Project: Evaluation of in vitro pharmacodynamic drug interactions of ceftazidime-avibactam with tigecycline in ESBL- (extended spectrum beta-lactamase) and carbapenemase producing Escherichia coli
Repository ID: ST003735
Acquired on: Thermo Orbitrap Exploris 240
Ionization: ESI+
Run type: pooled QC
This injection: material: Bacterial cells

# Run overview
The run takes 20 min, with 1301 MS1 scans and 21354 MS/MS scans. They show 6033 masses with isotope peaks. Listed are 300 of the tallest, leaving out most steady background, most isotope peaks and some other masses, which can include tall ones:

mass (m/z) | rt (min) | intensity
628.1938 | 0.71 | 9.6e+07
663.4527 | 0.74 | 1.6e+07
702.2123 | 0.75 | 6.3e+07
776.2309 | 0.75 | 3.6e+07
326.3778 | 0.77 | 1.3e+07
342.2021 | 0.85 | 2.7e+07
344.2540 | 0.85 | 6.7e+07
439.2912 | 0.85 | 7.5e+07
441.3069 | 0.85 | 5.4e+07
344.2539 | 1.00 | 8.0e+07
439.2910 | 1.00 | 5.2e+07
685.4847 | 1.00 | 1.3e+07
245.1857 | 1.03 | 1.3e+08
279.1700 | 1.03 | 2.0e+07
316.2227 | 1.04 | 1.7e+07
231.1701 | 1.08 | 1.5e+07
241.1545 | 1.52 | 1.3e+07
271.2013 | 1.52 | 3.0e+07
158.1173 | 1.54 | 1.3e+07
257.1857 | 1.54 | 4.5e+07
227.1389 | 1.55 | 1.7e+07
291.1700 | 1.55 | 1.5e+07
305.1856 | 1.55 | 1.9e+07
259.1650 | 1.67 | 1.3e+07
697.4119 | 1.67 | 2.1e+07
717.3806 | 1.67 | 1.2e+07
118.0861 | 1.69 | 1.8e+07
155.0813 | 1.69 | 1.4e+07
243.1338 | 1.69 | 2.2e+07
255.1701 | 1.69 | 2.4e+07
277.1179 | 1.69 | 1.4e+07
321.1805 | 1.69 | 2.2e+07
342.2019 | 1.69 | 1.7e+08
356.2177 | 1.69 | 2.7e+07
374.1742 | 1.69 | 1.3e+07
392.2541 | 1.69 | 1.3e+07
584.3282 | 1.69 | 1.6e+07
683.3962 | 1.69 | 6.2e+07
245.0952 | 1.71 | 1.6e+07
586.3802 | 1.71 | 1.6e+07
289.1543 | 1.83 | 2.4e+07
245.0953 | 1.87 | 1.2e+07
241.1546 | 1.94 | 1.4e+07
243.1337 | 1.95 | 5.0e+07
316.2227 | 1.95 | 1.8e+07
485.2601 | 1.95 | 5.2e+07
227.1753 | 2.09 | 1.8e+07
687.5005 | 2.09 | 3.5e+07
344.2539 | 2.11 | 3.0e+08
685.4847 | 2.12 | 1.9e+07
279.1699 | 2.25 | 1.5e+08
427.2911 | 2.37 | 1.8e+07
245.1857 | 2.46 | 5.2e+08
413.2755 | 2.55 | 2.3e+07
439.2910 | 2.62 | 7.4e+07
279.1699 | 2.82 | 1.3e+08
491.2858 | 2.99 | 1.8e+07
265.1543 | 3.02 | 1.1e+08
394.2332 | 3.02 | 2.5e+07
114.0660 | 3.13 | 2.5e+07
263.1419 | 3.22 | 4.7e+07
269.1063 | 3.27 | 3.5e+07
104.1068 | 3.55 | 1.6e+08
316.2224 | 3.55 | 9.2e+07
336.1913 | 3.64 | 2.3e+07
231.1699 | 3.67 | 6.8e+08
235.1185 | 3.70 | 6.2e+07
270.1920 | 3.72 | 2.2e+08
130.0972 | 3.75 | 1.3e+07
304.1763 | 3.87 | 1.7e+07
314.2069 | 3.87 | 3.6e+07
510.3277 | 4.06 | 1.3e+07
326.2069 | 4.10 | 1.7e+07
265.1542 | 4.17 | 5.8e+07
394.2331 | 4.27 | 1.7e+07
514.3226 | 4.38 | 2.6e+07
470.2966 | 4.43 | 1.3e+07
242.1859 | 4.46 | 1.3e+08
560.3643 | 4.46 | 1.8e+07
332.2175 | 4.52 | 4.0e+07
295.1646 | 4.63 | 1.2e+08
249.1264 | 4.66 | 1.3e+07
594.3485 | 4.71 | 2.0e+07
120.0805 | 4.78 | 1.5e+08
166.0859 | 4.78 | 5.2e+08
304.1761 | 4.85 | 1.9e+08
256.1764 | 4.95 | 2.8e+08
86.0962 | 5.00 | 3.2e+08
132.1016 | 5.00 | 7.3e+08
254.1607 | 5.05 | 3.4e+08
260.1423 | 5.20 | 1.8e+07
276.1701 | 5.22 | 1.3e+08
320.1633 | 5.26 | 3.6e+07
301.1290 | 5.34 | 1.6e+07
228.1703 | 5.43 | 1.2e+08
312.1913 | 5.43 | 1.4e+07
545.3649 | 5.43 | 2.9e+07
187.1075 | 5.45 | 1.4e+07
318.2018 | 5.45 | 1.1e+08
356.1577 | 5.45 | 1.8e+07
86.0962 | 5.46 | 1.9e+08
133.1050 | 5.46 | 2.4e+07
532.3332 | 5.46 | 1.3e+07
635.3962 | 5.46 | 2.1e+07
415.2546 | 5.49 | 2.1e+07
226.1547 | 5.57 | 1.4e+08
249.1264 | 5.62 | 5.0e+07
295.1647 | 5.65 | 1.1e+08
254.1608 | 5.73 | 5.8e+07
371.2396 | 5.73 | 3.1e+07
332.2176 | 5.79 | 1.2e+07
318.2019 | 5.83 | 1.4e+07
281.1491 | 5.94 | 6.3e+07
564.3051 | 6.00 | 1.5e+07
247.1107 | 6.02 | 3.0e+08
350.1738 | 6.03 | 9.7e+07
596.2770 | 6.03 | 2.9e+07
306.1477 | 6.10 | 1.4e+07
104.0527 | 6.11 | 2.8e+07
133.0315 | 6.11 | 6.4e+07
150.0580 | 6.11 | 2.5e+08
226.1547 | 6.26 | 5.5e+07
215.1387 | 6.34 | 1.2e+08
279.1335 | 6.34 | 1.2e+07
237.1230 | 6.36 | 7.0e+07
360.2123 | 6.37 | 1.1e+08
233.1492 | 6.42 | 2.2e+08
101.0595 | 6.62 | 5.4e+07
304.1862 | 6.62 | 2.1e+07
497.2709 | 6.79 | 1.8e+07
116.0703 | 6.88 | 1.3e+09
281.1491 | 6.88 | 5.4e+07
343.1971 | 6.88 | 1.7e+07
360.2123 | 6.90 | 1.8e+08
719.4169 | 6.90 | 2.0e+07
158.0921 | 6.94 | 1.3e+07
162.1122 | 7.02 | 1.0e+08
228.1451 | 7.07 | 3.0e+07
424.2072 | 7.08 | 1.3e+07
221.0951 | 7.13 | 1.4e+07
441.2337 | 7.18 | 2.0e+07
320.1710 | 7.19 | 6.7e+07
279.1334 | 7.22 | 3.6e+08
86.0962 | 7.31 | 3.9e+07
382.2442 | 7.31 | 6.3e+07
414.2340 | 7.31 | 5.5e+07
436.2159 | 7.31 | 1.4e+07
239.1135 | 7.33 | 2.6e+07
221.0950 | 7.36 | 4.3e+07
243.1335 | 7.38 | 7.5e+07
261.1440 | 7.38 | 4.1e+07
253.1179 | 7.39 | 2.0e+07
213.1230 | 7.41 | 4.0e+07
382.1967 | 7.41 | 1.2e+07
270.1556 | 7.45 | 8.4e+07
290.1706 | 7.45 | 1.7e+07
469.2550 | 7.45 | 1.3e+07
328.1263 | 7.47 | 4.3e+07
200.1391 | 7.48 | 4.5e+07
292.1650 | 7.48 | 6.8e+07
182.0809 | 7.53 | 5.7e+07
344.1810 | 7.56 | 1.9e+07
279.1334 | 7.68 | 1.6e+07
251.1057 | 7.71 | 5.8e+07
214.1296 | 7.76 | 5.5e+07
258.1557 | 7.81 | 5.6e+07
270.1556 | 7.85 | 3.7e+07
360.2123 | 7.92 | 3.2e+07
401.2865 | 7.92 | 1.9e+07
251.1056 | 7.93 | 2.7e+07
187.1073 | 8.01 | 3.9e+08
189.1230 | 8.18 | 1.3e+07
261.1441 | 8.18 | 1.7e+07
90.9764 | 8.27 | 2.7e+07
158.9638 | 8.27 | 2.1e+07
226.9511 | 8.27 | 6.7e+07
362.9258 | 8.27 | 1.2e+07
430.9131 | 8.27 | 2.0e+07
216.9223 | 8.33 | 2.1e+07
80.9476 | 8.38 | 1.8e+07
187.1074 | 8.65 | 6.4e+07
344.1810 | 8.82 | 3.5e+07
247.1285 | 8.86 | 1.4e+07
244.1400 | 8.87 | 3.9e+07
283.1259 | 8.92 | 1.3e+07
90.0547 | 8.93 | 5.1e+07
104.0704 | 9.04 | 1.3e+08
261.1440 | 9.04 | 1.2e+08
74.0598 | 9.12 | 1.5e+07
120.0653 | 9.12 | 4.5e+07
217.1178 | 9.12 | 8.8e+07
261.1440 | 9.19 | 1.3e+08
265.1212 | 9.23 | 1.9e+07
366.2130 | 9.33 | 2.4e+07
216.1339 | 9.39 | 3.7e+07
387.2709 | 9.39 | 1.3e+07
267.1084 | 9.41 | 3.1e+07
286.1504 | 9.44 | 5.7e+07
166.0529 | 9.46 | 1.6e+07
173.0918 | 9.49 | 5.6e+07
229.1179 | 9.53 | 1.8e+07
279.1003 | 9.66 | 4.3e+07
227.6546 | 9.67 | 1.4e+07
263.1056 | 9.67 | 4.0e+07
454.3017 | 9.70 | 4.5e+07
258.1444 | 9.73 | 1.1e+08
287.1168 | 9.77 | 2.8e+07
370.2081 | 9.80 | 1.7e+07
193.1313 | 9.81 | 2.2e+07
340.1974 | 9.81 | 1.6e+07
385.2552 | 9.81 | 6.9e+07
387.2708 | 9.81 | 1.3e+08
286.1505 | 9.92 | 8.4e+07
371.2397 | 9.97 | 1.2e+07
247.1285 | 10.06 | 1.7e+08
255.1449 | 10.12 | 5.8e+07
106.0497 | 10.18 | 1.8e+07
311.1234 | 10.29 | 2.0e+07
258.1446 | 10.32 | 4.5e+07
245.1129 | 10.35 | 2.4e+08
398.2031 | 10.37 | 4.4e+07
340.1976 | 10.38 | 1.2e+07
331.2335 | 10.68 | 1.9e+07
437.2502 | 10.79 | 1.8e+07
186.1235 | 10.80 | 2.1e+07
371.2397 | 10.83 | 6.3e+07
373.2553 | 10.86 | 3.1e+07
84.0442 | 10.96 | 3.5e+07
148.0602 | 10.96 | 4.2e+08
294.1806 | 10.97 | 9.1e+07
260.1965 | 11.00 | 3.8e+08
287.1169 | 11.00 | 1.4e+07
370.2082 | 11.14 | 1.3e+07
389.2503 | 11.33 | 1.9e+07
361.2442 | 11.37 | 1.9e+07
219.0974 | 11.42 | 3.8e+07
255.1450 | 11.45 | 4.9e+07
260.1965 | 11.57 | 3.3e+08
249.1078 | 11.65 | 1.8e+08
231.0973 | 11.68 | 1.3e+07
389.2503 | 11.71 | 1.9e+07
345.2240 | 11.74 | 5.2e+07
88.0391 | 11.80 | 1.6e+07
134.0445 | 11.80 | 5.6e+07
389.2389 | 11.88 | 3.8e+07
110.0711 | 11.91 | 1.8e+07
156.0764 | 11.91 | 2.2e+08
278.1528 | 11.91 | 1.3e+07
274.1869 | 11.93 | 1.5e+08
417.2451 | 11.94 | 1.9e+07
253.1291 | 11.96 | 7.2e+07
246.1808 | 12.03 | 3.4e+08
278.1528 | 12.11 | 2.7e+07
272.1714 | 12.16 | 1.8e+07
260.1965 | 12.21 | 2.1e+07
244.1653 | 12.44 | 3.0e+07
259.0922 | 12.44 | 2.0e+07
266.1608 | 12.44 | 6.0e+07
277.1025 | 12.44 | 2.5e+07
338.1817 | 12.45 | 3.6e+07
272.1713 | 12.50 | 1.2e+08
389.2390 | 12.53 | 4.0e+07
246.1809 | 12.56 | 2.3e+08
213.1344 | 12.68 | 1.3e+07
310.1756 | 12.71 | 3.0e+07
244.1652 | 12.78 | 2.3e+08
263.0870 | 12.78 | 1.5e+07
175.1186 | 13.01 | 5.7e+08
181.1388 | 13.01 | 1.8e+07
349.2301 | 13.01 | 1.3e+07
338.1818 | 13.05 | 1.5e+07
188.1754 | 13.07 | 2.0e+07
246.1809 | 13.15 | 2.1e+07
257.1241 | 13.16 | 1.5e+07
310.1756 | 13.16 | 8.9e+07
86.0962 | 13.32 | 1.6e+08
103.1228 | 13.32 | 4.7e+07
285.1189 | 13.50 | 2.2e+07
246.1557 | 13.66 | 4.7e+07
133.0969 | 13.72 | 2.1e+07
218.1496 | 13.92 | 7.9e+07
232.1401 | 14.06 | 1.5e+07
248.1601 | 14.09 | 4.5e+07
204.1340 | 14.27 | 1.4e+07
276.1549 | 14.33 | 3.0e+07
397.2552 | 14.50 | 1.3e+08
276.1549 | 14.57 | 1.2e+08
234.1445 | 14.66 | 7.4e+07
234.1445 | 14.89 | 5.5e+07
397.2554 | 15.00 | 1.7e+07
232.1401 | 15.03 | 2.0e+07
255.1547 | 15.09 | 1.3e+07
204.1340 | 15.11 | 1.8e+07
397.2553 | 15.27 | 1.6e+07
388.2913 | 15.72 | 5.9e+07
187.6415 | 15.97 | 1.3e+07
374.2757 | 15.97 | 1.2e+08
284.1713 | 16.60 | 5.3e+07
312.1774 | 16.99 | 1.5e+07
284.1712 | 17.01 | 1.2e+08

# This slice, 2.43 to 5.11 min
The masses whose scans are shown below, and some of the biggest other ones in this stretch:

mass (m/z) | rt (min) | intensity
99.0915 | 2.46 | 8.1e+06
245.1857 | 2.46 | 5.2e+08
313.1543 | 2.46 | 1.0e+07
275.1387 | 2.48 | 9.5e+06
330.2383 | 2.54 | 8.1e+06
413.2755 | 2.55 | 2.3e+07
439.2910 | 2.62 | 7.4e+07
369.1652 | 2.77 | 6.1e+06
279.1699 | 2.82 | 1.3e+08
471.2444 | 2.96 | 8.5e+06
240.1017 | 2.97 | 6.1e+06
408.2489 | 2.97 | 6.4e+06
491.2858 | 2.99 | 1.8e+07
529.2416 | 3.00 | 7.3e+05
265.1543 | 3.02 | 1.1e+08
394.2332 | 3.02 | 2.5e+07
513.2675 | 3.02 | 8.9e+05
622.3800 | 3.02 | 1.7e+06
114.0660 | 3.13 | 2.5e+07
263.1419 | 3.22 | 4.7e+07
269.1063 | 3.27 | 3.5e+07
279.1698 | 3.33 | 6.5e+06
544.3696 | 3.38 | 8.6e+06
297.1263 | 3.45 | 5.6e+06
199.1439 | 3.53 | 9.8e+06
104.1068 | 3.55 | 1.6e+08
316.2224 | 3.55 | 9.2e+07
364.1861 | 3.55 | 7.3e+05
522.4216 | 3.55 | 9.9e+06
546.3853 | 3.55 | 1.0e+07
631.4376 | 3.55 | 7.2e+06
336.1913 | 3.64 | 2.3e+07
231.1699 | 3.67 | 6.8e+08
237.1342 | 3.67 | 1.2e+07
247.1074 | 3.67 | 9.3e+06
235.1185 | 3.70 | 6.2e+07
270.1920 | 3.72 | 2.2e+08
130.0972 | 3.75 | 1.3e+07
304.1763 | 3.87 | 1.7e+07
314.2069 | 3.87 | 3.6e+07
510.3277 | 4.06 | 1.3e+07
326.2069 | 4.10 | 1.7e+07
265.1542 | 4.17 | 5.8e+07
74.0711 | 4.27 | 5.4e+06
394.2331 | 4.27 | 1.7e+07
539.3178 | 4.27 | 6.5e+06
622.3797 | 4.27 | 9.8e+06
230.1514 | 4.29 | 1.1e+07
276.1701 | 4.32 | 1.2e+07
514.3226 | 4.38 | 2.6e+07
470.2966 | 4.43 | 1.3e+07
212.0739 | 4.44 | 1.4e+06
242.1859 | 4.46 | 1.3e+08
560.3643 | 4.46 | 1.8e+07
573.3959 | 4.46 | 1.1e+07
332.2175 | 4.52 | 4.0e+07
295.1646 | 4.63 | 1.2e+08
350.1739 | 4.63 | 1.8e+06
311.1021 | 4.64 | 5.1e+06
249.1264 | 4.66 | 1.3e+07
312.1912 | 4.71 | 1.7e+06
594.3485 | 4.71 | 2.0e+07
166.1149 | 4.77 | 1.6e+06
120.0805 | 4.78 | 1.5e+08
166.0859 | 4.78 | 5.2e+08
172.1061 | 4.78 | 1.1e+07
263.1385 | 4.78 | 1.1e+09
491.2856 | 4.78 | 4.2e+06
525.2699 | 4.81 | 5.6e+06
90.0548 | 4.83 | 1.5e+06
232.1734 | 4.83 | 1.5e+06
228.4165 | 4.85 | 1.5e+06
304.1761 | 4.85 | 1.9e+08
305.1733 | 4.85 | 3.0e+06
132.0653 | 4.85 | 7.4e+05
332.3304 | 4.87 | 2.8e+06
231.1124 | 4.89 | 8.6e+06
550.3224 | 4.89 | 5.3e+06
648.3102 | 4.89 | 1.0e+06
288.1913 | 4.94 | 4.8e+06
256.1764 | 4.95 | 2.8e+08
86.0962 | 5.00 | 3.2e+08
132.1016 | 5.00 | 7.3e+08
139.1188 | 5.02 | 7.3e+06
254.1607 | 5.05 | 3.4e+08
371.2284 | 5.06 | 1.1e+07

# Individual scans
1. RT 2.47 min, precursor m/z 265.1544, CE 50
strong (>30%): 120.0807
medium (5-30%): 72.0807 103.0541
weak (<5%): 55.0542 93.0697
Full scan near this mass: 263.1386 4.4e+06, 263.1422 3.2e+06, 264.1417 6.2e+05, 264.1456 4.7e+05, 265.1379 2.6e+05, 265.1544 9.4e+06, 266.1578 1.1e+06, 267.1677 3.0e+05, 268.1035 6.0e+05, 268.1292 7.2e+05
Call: [M+H]+ of C14H20N2O3; probably Phenylalanylvaline, CC(C)C(NC(=O)C(N)Cc1ccccc1)C(=O)O or a near isomer. Likely class: Carboxylic acids and derivatives.
Peak formulas, by exact mass:
- 72.0807: C4H10N+
- 103.0541: C8H7+
- 120.0807: C8H10N+

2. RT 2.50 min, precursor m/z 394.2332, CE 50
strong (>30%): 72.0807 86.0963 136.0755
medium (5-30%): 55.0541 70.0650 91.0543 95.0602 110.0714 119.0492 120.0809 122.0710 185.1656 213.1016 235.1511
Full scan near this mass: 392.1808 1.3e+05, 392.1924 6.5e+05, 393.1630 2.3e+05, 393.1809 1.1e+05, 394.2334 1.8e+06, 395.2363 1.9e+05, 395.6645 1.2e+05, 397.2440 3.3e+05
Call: Tentatively Tyr-Val-Leu, CC(C)CC(NC(=O)C(NC(=O)C(N)Cc1ccc(O)cc1)C(C)C)C(=O)O or a related isomer (C20H31N3O5, [M+H]+).
Peak formulas, by exact mass:
- 55.0541: C4H7+
- 70.0650: C4H8N+
- 72.0807: C4H10N+
- 86.0963: C5H12N+
- 91.0543: C7H7+
- 95.0602: C5H7N2+
- 110.0714: C5H8N3+
- 119.0492: C8H7O+
- 120.0809: C8H10N+
- 122.0710: C6H8N3+
- 136.0755: C8H10NO+
- 185.1656: C10H21N2O+
- 213.1016: C13H13N2O+
Ranked candidates for C20H31N3O5 [M+H]+:
- 0.25 Tyr-Val-Leu, CC(C)CC(NC(=O)C(NC(=O)C(N)Cc1ccc(O)cc1)C(C)C)C(=O)O
- 0.07 Tyr-Val-Ile, CCC(C)C(NC(=O)C(NC(=O)C(N)Cc1ccc(O)cc1)C(C)C)C(=O)O
- 0.68 not listed

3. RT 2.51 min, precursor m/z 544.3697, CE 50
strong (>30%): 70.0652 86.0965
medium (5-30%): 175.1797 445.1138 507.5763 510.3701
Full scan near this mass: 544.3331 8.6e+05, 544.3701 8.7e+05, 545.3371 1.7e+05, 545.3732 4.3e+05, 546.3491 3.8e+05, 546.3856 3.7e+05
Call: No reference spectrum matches. No confident formula. Fragments with one fitting formula: 86.0965 C5H12N+, 70.0652 C4H8N+. Commonly read as 86.0965 (leucine or isoleucine immonium), 70.0652 (proline immonium), though other structures fit.

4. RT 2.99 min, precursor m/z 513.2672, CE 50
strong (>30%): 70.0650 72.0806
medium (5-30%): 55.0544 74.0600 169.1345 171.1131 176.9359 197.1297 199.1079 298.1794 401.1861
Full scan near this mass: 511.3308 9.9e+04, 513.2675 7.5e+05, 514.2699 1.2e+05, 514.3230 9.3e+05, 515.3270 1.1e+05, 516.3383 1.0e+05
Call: Likely formula C25H38N4O6 ([M+Na]+, ion C25H38N4NaO6+). This scan alone may not settle the call.
Peak formulas, by exact mass:
- 55.0544: C4H7+
- 70.0650: C4H8N+
- 72.0806: C4H10N+
- 74.0600: C3H8NO+
- 171.1131: C8H15N2O2+
- 199.1079: C9H15N2O3+
- 298.1794: C19H24NO2+

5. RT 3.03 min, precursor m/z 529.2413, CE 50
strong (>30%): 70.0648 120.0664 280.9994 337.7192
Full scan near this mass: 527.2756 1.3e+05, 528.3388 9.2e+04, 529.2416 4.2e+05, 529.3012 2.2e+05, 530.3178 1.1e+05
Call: Likely formula C25H38N4O6 ([M+K]+, ion C25H38KN4O6+). Another ion of the same compound would help confirm this.
Peak formulas, by exact mass:
- 70.0648: C4H8N+

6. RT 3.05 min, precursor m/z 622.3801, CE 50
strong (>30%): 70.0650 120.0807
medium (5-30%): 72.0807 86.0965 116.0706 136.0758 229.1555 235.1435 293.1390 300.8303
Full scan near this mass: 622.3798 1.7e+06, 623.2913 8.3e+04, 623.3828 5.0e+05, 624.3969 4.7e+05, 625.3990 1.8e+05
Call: Formula C31H51N5O8 ([M+H]+), rings plus double bonds: 9. No structure assigned.
Peak formulas, by exact mass:
- 70.0650: C4H8N+
- 72.0807: C4H10N+
- 86.0965: C5H12N+
- 116.0706: C5H10NO2+
- 120.0807: C8H10N+
- 136.0758: C8H10NO+
- 235.1435: C13H19N2O2+

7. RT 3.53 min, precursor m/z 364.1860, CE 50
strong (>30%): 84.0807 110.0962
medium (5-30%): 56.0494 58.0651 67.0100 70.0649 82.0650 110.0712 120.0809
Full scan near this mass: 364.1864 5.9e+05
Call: Likely formula C18H25N3O5 ([M+H]+, ion C18H26N3O5+). Likely class: Carboxylic acids and derivatives.
Peak formulas, by exact mass:
- 56.0494: C3H6N+
- 58.0651: C3H8N+
- 70.0649: C4H8N+
- 82.0650: C5H8N+
- 84.0807: C5H10N+
- 110.0712: C5H8N3+
- 110.0962: C7H12N+
- 120.0809: C8H10N+
Ranked candidates for C18H25N3O5 [M+H]+:
- 0.19 Libenzapril, NCCCCC(NC1CCc2ccccc2N(CC(=O)O)C1=O)C(=O)O
- 0.81 not listed

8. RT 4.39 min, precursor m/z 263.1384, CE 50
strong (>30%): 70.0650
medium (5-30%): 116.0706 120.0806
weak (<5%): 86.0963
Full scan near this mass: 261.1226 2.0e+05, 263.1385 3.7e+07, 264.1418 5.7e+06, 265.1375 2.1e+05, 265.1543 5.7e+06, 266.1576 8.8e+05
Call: Tentatively Prolylyphenylalanine, O=C(O)C(Cc1ccccc1)NC(=O)C1CCCN1 or a related isomer (C14H18N2O3, [M+H]+). Likely class: Carboxylic acids and derivatives.
Peak formulas, by exact mass:
- 70.0650: C4H8N+
- 86.0963: C5H12N+
- 116.0706: C5H10NO2+
- 120.0806: C8H10N+

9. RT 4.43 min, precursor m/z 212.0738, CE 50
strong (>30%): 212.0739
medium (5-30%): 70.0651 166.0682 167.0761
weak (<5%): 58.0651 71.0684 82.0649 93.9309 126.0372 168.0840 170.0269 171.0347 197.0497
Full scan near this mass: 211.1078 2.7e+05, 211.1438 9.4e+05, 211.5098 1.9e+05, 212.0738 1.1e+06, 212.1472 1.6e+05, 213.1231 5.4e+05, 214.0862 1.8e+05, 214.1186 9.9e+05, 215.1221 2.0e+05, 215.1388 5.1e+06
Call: Level 4: C10H13NO2S | [M+H]+.
Peak formulas, by exact mass:
- 58.0651: C3H8N+
- 70.0651: C4H8N+
- 82.0649: C5H8N+
- 126.0372: C6H8NS+ (loss of C4H6O2)
- 166.0682: C9H12NS+ (loss of CH2O2)
- 167.0761: C9H13NS+•
- 168.0840: C9H14NS+ (loss of CO2)
- 170.0269: C7H8NO2S+ (loss of C3H6)
- 171.0347: C7H9NO2S+•
- 197.0497: C9H11NO2S+•
- 212.0739: C10H14NO2S+ precursor

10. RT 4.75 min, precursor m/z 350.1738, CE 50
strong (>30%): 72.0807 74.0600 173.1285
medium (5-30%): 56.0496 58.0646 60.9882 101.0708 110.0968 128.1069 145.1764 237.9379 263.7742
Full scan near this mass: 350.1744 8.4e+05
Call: Tentatively Thr-Val-Met, CSCCC(NC(=O)C(NC(=O)C(N)C(C)O)C(C)C)C(=O)O or a related isomer (C14H27N3O5S, [M+H]+). Likely class: Carboxylic acids and derivatives.
Peak formulas, by exact mass:
- 56.0496: C3H6N+
- 58.0646: C3H8N+
- 72.0807: C4H10N+
- 74.0600: C3H8NO+
- 101.0708: C4H9N2O+
- 110.0968: C7H12N+
- 128.1069: C7H14NO+
- 173.1285: C8H17N2O2+

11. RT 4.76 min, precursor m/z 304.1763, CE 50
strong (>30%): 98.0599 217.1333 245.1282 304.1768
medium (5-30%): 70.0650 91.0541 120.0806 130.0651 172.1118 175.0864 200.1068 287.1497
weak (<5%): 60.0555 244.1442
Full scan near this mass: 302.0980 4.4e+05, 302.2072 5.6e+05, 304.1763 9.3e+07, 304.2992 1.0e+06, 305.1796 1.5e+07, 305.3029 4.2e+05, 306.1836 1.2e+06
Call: [M+H]+ of C15H21N5O2; probably N=C(N)NCCCC1NC(=O)C(Cc2ccccc2)NC1=O or a near isomer.
Peak formulas, by exact mass:
- 70.0650: C4H8N+
- 91.0541: C7H7+
- 98.0599: C5H8NO+
- 120.0806: C8H10N+
- 130.0651: C9H8N+
- 172.1118: C12H14N+
- 175.0864: C10H11N2O+
- 200.1068: C13H14NO+
- 217.1333: C13H17N2O+ (loss of C2H5N3O)
- 244.1442: C14H18N3O+ (loss of CH4N2O)
- 245.1282: C14H17N2O2+ (loss of CH5N3)
- 287.1497: C15H19N4O2+ (loss of NH3)
- 304.1768: C15H22N5O2+ precursor

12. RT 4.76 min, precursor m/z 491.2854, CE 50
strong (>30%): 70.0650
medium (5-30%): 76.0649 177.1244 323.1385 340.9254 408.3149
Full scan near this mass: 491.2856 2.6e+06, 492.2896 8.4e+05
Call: Composition C25H39N4O6+; not identified further. This scan alone may not settle the call.

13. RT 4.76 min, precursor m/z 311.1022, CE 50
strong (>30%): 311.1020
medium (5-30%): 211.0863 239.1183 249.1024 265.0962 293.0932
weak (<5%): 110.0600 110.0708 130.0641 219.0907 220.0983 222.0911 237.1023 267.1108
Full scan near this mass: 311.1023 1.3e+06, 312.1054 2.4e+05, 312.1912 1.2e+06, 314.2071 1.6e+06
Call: Likely formula C17H14N2O4 ([M+H]+, ion C17H15N2O4+).
Peak formulas, by exact mass:
- 110.0600: C6H8NO+
- 130.0641: C9H8N+
- 211.0863: C13H11N2O+
- 219.0907: C15H11N2+ (loss of C2H4O4)
- 220.0983: C15H12N2+•
- 222.0911: C15H12NO+ (loss of C2H3NO3)
- 237.1023: C15H13N2O+ (loss of C2H2O3)
- 239.1183: C15H15N2O+ (loss of C2O3)
- 249.1024: C16H13N2O+ (loss of CH2O3)
- 265.0962: C16H13N2O2+ (loss of CH2O2)
- 311.1020: C17H15N2O4+ precursor

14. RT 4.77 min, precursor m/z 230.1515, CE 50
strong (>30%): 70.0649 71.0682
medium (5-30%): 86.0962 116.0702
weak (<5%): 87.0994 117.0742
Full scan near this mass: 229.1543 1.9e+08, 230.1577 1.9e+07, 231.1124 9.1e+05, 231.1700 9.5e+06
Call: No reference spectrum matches. No confident formula. Fragments with one fitting formula: 116.0702 C5H10NO2+, 86.0962 C5H12N+, 70.0649 C4H8N+. Commonly read as 70.0649 (proline immonium), though other structures fit. The spectrum may be mixed.

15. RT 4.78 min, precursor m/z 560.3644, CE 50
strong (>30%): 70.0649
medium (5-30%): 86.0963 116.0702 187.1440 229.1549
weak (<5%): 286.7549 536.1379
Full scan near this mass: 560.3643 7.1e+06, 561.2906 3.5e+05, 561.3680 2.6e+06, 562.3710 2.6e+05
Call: Ion formula probably C26H50N5O8+. Another ion of the same compound would help confirm this.
Peak formulas, by exact mass:
- 70.0649: C4H8N+
- 86.0963: C5H12N+
- 116.0702: C5H10NO2+
- 187.1440: C9H19N2O2+
- 229.1549: C11H21N2O3+

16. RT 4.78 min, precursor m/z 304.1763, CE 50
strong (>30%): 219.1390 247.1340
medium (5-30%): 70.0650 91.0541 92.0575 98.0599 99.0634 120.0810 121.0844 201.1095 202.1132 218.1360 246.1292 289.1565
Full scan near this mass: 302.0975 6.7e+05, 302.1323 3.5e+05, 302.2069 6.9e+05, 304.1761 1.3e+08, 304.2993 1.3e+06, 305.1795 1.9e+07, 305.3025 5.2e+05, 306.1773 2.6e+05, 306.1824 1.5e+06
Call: Composition C15H22N5O2+; not identified further. This scan alone may not settle the call. Much of the strong signal is not assigned to this ion.

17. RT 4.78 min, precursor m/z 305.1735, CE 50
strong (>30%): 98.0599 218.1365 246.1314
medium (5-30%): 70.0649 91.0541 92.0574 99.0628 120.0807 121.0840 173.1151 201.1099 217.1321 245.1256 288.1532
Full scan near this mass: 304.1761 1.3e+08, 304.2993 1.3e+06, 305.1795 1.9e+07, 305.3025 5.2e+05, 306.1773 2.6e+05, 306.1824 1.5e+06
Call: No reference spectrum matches. No confident formula. Fragments with one fitting formula: 120.0807 C8H10N+, 98.0599 C5H8NO+, 91.0541 C7H7+, 70.0649 C4H8N+. Commonly read as 120.0807 (phenylalanine immonium), 91.0541 (benzyl or tropylium), though other structures fit. The spectrum may be mixed.

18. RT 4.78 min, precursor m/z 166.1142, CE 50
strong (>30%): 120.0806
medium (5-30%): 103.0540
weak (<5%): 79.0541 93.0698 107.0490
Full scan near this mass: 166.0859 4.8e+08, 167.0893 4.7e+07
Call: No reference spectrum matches. No confident formula. The spectrum may be mixed.

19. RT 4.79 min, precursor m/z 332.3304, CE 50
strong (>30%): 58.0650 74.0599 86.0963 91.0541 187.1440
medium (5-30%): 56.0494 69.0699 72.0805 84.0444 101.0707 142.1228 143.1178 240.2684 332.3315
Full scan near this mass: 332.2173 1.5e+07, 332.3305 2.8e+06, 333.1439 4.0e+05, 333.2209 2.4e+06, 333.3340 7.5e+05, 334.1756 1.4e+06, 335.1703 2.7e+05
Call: [M]+ of C23H42N; probably Benzyl-dimethyl-tetradecylammonium, CCCCCCCCCCCCCC[N+](C)(C)Cc1ccccc1 or a near isomer. Likely class: Benzene and substituted derivatives. The spectrum may be mixed.
Peak formulas, by exact mass:
- 56.0494: C3H6N+
- 58.0650: C3H8N+
- 69.0699: C5H9+
- 72.0805: C4H10N+
- 86.0963: C5H12N+
- 91.0541: C7H7+
- 240.2684: C16H34N+ (loss of C7H8)
- 332.3315: C23H42N+ precursor

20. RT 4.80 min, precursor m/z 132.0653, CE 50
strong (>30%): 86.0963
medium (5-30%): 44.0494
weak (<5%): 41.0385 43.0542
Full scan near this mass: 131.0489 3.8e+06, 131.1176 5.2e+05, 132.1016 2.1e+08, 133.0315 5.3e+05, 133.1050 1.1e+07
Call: Composition C5H10NO3+; not identified further. This scan alone may not settle the call. Much of the strong signal is not assigned to this ion. The spectrum may be mixed.

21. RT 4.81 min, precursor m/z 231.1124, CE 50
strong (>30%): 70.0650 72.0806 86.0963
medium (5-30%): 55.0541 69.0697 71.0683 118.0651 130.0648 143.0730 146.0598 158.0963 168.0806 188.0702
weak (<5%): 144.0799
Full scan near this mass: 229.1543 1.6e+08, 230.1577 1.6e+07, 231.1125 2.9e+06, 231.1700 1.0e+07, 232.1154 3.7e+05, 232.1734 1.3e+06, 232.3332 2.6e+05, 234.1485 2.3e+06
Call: Likely Tetrahydroharman-3-carboxylic acid, CC1NC(C(=O)O)Cc2c1[nH]c1ccccc21 (C13H14N2O2, [M+H]+). The spectrum may be mixed.
Peak formulas, by exact mass:
- 55.0541: C4H7+
- 69.0697: C5H9+
- 70.0650: C4H8N+
- 72.0806: C4H10N+
- 118.0651: C8H8N+
- 130.0648: C9H8N+ indolylmethyl (quinolinium)
- 144.0799: C10H10N+ (loss of C3H5NO2)
- 146.0598: C9H8NO+ (loss of C4H7NO)
- 158.0963: C11H12N+ (loss of C2H3NO2)
- 168.0806: C12H10N+ (loss of CH5NO2)
- 188.0702: C11H10NO2+ (loss of C2H5N)
Ranked candidates for C13H14N2O2 [M+H]+:
- 0.76 Tetrahydroharman-3-carboxylic acid, CC1NC(C(=O)O)Cc2c1[nH]c1ccccc21
- 0.04 CC1c2c([nH]c3ccccc23)CNC1C(=O)O
- 0.20 not listed

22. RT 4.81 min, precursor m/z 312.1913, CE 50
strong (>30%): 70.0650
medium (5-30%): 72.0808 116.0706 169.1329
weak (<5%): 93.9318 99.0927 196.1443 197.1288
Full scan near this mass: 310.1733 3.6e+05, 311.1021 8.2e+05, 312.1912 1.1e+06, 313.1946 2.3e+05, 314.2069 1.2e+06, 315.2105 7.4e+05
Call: Tentatively Pro-Val-Pro, CC(C)C(NC(=O)C1CCCN1)C(=O)N1CCCC1C(=O)O or a related isomer (C15H25N3O4, [M+H]+). Likely class: Carboxylic acids and derivatives.
Peak formulas, by exact mass:
- 70.0650: C4H8N+
- 72.0808: C4H10N+
- 116.0706: C5H10NO2+
- 169.1329: C9H17N2O+

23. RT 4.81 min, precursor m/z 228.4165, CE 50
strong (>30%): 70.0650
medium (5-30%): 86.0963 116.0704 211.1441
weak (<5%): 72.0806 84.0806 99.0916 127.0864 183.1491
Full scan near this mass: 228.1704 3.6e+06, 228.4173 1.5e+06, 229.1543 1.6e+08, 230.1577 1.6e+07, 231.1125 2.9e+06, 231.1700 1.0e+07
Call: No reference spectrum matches. No confident formula. The spectrum may be mixed.

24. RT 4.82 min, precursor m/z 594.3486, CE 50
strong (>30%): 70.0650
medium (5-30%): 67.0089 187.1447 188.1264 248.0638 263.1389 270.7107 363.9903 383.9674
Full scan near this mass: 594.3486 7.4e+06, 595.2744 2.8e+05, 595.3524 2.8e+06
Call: Ion formula probably C29H48N5O8+.
Peak formulas, by exact mass:
- 70.0650: C4H8N+
- 187.1447: C9H19N2O2+
- 263.1389: C14H19N2O3+

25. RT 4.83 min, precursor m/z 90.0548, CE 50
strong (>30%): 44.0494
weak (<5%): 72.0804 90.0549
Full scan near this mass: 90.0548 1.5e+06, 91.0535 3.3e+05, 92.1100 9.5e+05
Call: Likely formula C3H7NO2 ([M+H]+, ion C3H8NO2+).
Peak formulas, by exact mass:
- 44.0494: C2H6N+ (loss of CH2O2)
- 90.0549: C3H8NO2+ precursor
Ranked candidates for C3H7NO2 [M+H]+:
- 0.34 Alanine, CC(N)C(=O)O
- 0.04 beta-Alanine, NCCC(=O)O
- 0.04 Sarcosine, CNCC(=O)O
- 0.58 not listed

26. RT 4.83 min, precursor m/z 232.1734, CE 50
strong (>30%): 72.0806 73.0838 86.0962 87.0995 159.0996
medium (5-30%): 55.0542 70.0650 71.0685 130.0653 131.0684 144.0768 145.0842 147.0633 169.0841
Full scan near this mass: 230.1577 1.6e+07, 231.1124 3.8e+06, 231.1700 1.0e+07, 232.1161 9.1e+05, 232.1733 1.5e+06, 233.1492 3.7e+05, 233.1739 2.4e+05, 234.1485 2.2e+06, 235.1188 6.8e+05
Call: Composition C11H23N2O3+; not identified further. What was isolated is the M+1 isotope of that ion.

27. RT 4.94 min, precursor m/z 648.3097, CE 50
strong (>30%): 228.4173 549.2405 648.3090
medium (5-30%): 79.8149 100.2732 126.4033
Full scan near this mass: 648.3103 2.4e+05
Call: Ion formula probably C28H47KN7O8+. Another ion of the same compound would help confirm this.

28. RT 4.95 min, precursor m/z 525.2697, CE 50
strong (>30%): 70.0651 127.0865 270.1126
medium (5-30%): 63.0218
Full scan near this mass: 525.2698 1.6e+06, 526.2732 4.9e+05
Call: This mass peaks at the same time as that of scan 8, and the two masses fit one molecule, C14H18N2O3, as [M+H]+ there and [2M+H]+ here. That would make the ion C28H37N4O6+.
Peak formulas, by exact mass:
- 70.0651: C4H8N+
- 127.0865: C6H11N2O+
- 270.1126: C16H16NO3+

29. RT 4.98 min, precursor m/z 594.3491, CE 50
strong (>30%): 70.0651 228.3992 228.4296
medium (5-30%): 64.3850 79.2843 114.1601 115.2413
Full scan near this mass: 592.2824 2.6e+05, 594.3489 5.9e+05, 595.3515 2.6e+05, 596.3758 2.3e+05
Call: Ion formula probably C29H48N5O8+. This scan alone may not settle the call. Much of the strong signal is not assigned to this ion.

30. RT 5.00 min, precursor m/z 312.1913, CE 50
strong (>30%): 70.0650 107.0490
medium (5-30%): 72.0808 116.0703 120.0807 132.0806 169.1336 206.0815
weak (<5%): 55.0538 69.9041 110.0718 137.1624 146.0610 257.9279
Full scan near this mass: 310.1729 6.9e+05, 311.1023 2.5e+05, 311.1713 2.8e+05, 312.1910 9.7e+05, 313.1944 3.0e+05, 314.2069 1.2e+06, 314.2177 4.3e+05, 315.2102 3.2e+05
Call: Tentatively Pro-Val-Pro, CC(C)C(NC(=O)C1CCCN1)C(=O)N1CCCC1C(=O)O or a related isomer (C15H25N3O4, [M+H]+). Likely class: Carboxylic acids and derivatives.
Peak formulas, by exact mass:
- 70.0650: C4H8N+
- 72.0808: C4H10N+
- 107.0490: C7H7O+
- 110.0718: C5H8N3+
- 116.0703: C5H10NO2+
- 120.0807: C8H10N+
- 132.0806: C9H10N+
- 169.1336: C9H17N2O+

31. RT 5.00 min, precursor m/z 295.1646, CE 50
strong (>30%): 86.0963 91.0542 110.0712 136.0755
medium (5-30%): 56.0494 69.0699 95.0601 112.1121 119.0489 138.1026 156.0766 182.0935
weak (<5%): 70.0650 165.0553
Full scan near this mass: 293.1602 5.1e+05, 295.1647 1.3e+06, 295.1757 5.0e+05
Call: Tentatively H-Tyr-Ile-OH, CCC(C)C(NC(=O)C(N)Cc1ccc(O)cc1)C(=O)O or a related isomer (C15H22N2O4, [M+H]+). Likely class: Carboxylic acids and derivatives.
Peak formulas, by exact mass:
- 56.0494: C3H6N+
- 69.0699: C5H9+
- 70.0650: C4H8N+
- 86.0963: C5H12N+
- 91.0542: C7H7+
- 95.0601: C5H7N2+
- 112.1121: C7H14N+
- 119.0489: C8H7O+
- 136.0755: C8H10NO+
- 165.0553: C9H9O3+
Ranked candidates for C15H22N2O4 [M+H]+:
- 0.25 H-Tyr-Ile-OH, CCC(C)C(NC(=O)C(N)Cc1ccc(O)cc1)C(=O)O
- 0.07 H-Tyr-Leu-OH, CC(C)CC(NC(=O)C(N)Cc1ccc(O)cc1)C(=O)O
- 0.68 not listed

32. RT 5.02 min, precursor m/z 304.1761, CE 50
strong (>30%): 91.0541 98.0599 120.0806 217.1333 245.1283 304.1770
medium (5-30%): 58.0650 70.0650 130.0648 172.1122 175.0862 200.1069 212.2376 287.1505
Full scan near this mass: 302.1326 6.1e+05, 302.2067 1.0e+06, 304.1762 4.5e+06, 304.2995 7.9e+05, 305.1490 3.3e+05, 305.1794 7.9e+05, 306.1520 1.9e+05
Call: [M+H]+ of C15H21N5O2; probably N=C(N)NCCCC1NC(=O)C(Cc2ccccc2)NC1=O or a near isomer. Likely class: Carboxylic acids and derivatives.
Peak formulas, by exact mass:
- 58.0650: C3H8N+
- 70.0650: C4H8N+
- 91.0541: C7H7+
- 98.0599: C5H8NO+
- 120.0806: C8H10N+
- 130.0648: C9H8N+
- 172.1122: C12H14N+
- 175.0862: C10H11N2O+
- 200.1069: C13H14NO+
- 217.1333: C13H17N2O+ (loss of C2H5N3O)
- 245.1283: C14H17N2O2+ (loss of CH5N3)
- 287.1505: C15H19N4O2+ (loss of NH3)
- 304.1770: C15H22N5O2+ precursor

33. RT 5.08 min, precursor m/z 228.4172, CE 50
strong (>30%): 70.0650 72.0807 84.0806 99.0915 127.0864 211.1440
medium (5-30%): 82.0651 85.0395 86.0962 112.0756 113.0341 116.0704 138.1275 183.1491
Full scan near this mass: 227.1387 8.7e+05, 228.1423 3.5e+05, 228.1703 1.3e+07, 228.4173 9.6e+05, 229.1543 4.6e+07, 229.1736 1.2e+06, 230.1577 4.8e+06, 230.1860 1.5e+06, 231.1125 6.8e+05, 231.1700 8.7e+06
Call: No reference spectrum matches. No confident formula. The spectrum may be mixed.

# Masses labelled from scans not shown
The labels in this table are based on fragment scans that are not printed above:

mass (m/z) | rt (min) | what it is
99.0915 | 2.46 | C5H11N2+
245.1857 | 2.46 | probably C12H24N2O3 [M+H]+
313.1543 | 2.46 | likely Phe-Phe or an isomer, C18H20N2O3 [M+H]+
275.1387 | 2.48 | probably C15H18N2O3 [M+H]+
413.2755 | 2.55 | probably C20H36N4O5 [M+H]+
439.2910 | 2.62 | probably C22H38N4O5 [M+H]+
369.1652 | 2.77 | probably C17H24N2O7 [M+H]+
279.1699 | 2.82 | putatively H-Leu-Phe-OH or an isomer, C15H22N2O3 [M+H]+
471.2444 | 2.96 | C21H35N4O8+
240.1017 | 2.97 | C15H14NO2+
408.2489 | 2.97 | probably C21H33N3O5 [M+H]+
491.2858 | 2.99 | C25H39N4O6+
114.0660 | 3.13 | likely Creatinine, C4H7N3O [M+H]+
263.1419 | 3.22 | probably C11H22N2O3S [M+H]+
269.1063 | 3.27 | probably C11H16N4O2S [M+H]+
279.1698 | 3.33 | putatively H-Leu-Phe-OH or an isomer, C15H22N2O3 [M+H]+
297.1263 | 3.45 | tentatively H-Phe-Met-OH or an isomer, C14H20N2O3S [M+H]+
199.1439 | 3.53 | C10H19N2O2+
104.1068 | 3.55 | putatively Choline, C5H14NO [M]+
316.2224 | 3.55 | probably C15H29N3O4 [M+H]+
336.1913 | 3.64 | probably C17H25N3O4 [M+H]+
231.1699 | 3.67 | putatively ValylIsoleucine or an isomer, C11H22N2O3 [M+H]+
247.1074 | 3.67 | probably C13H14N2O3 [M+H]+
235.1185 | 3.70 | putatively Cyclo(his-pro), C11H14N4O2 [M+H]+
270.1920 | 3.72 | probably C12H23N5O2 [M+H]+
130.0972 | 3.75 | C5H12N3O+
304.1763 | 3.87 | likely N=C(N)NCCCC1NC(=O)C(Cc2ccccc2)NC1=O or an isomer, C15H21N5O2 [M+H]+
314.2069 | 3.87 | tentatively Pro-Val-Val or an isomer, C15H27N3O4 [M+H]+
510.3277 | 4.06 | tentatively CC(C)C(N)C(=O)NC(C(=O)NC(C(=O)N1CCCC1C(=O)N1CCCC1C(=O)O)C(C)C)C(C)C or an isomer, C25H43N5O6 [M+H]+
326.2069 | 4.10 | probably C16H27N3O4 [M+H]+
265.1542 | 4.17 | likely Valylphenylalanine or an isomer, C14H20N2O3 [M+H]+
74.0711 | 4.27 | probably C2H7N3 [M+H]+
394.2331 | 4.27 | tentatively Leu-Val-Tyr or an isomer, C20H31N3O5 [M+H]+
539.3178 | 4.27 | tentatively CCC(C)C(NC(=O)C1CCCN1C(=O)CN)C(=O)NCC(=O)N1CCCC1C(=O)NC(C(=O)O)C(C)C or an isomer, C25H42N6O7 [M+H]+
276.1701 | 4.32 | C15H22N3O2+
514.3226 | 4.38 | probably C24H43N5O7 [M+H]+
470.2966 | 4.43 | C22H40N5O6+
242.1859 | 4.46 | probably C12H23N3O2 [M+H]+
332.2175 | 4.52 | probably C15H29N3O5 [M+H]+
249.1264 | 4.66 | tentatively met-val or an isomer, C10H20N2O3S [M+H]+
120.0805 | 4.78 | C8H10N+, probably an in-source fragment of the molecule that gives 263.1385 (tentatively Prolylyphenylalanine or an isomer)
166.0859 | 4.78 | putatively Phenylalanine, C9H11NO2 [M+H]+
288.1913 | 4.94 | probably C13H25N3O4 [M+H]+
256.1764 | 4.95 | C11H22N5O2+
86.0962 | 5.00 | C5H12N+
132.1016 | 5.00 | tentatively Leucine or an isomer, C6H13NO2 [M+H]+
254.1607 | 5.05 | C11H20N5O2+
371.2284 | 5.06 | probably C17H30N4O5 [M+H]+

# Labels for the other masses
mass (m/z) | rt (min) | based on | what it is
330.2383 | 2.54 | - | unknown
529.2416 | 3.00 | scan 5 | probably C25H38N4O6 [M+K]+
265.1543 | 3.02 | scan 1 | likely Phenylalanylvaline or an isomer, C14H20N2O3 [M+H]+
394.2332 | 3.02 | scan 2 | tentatively Tyr-Val-Leu or an isomer, C20H31N3O5 [M+H]+
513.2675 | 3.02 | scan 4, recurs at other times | probably C25H38N4O6 [M+Na]+ (perhaps background, or a peak's tail)
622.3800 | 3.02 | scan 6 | probably C31H51N5O8 [M+H]+
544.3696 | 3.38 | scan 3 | unknown
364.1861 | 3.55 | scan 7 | probably C18H25N3O5 [M+H]+
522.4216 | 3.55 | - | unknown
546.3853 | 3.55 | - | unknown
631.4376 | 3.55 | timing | probably [2M+H]+ of the molecule that gives 316.2224 (C15H29N3O4)
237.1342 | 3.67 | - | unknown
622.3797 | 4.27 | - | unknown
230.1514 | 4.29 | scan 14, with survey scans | probably an isotope peak of 229.1542
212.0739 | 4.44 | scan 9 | probably C10H13NO2S [M+H]+
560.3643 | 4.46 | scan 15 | tentatively C26H50N5O8+
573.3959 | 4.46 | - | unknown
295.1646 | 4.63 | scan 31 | tentatively H-Tyr-Ile-OH or an isomer, C15H22N2O4 [M+H]+
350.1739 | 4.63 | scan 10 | tentatively Thr-Val-Met or an isomer, C14H27N3O5S [M+H]+
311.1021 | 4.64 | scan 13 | probably C17H14N2O4 [M+H]+
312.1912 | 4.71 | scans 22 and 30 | tentatively Pro-Val-Pro or an isomer, C15H25N3O4 [M+H]+
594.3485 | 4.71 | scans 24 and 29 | tentatively C29H48N5O8+
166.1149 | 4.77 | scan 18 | unknown
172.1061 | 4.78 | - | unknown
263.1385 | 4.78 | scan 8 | tentatively Prolylyphenylalanine or an isomer, C14H18N2O3 [M+H]+
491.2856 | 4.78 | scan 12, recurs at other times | probably C25H39N4O6+ (perhaps background, or a peak's tail)
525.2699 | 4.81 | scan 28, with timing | probably [2M+H]+ of the molecule that gives 263.1385 (tentatively Prolylyphenylalanine or an isomer)
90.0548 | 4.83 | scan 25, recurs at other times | probably C3H7NO2 [M+H]+ (perhaps background, or a peak's tail)
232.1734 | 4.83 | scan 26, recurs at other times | perhaps an isotope peak of C11H23N2O3+ (perhaps background, or a peak's tail)
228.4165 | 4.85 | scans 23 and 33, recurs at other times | unknown (perhaps background, or a peak's tail)
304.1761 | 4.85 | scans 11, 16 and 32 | likely N=C(N)NCCCC1NC(=O)C(Cc2ccccc2)NC1=O or an isomer, C15H21N5O2 [M+H]+
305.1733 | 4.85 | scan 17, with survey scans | probably an isotope peak of 304.1761
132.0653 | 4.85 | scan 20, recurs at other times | probably C5H10NO3+ (the spectrum may be mixed) (perhaps background, or a peak's tail)
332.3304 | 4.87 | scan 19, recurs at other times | likely Benzyl-dimethyl-tetradecylammonium or an isomer, C23H42N [M]+ (the spectrum may be mixed), usually a lab contaminant (perhaps background, or a peak's tail)
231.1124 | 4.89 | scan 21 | likely Tetrahydroharman-3-carboxylic acid, C13H14N2O2 [M+H]+ (the spectrum may be mixed)
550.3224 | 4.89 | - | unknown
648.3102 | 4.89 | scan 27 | tentatively C28H47KN7O8+
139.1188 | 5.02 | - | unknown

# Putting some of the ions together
- At 3.55 min, 2 masses probably come from one molecule, C15H29N3O4: 316.2224 [M+H]+ and 631.4376 [2M+H]+.
- At 4.78 min, 3 masses probably come from one molecule, tentatively Prolylyphenylalanine or an isomer (C14H18N2O3): 263.1385 [M+H]+, 525.2699 [2M+H]+ and 120.0805 fragment.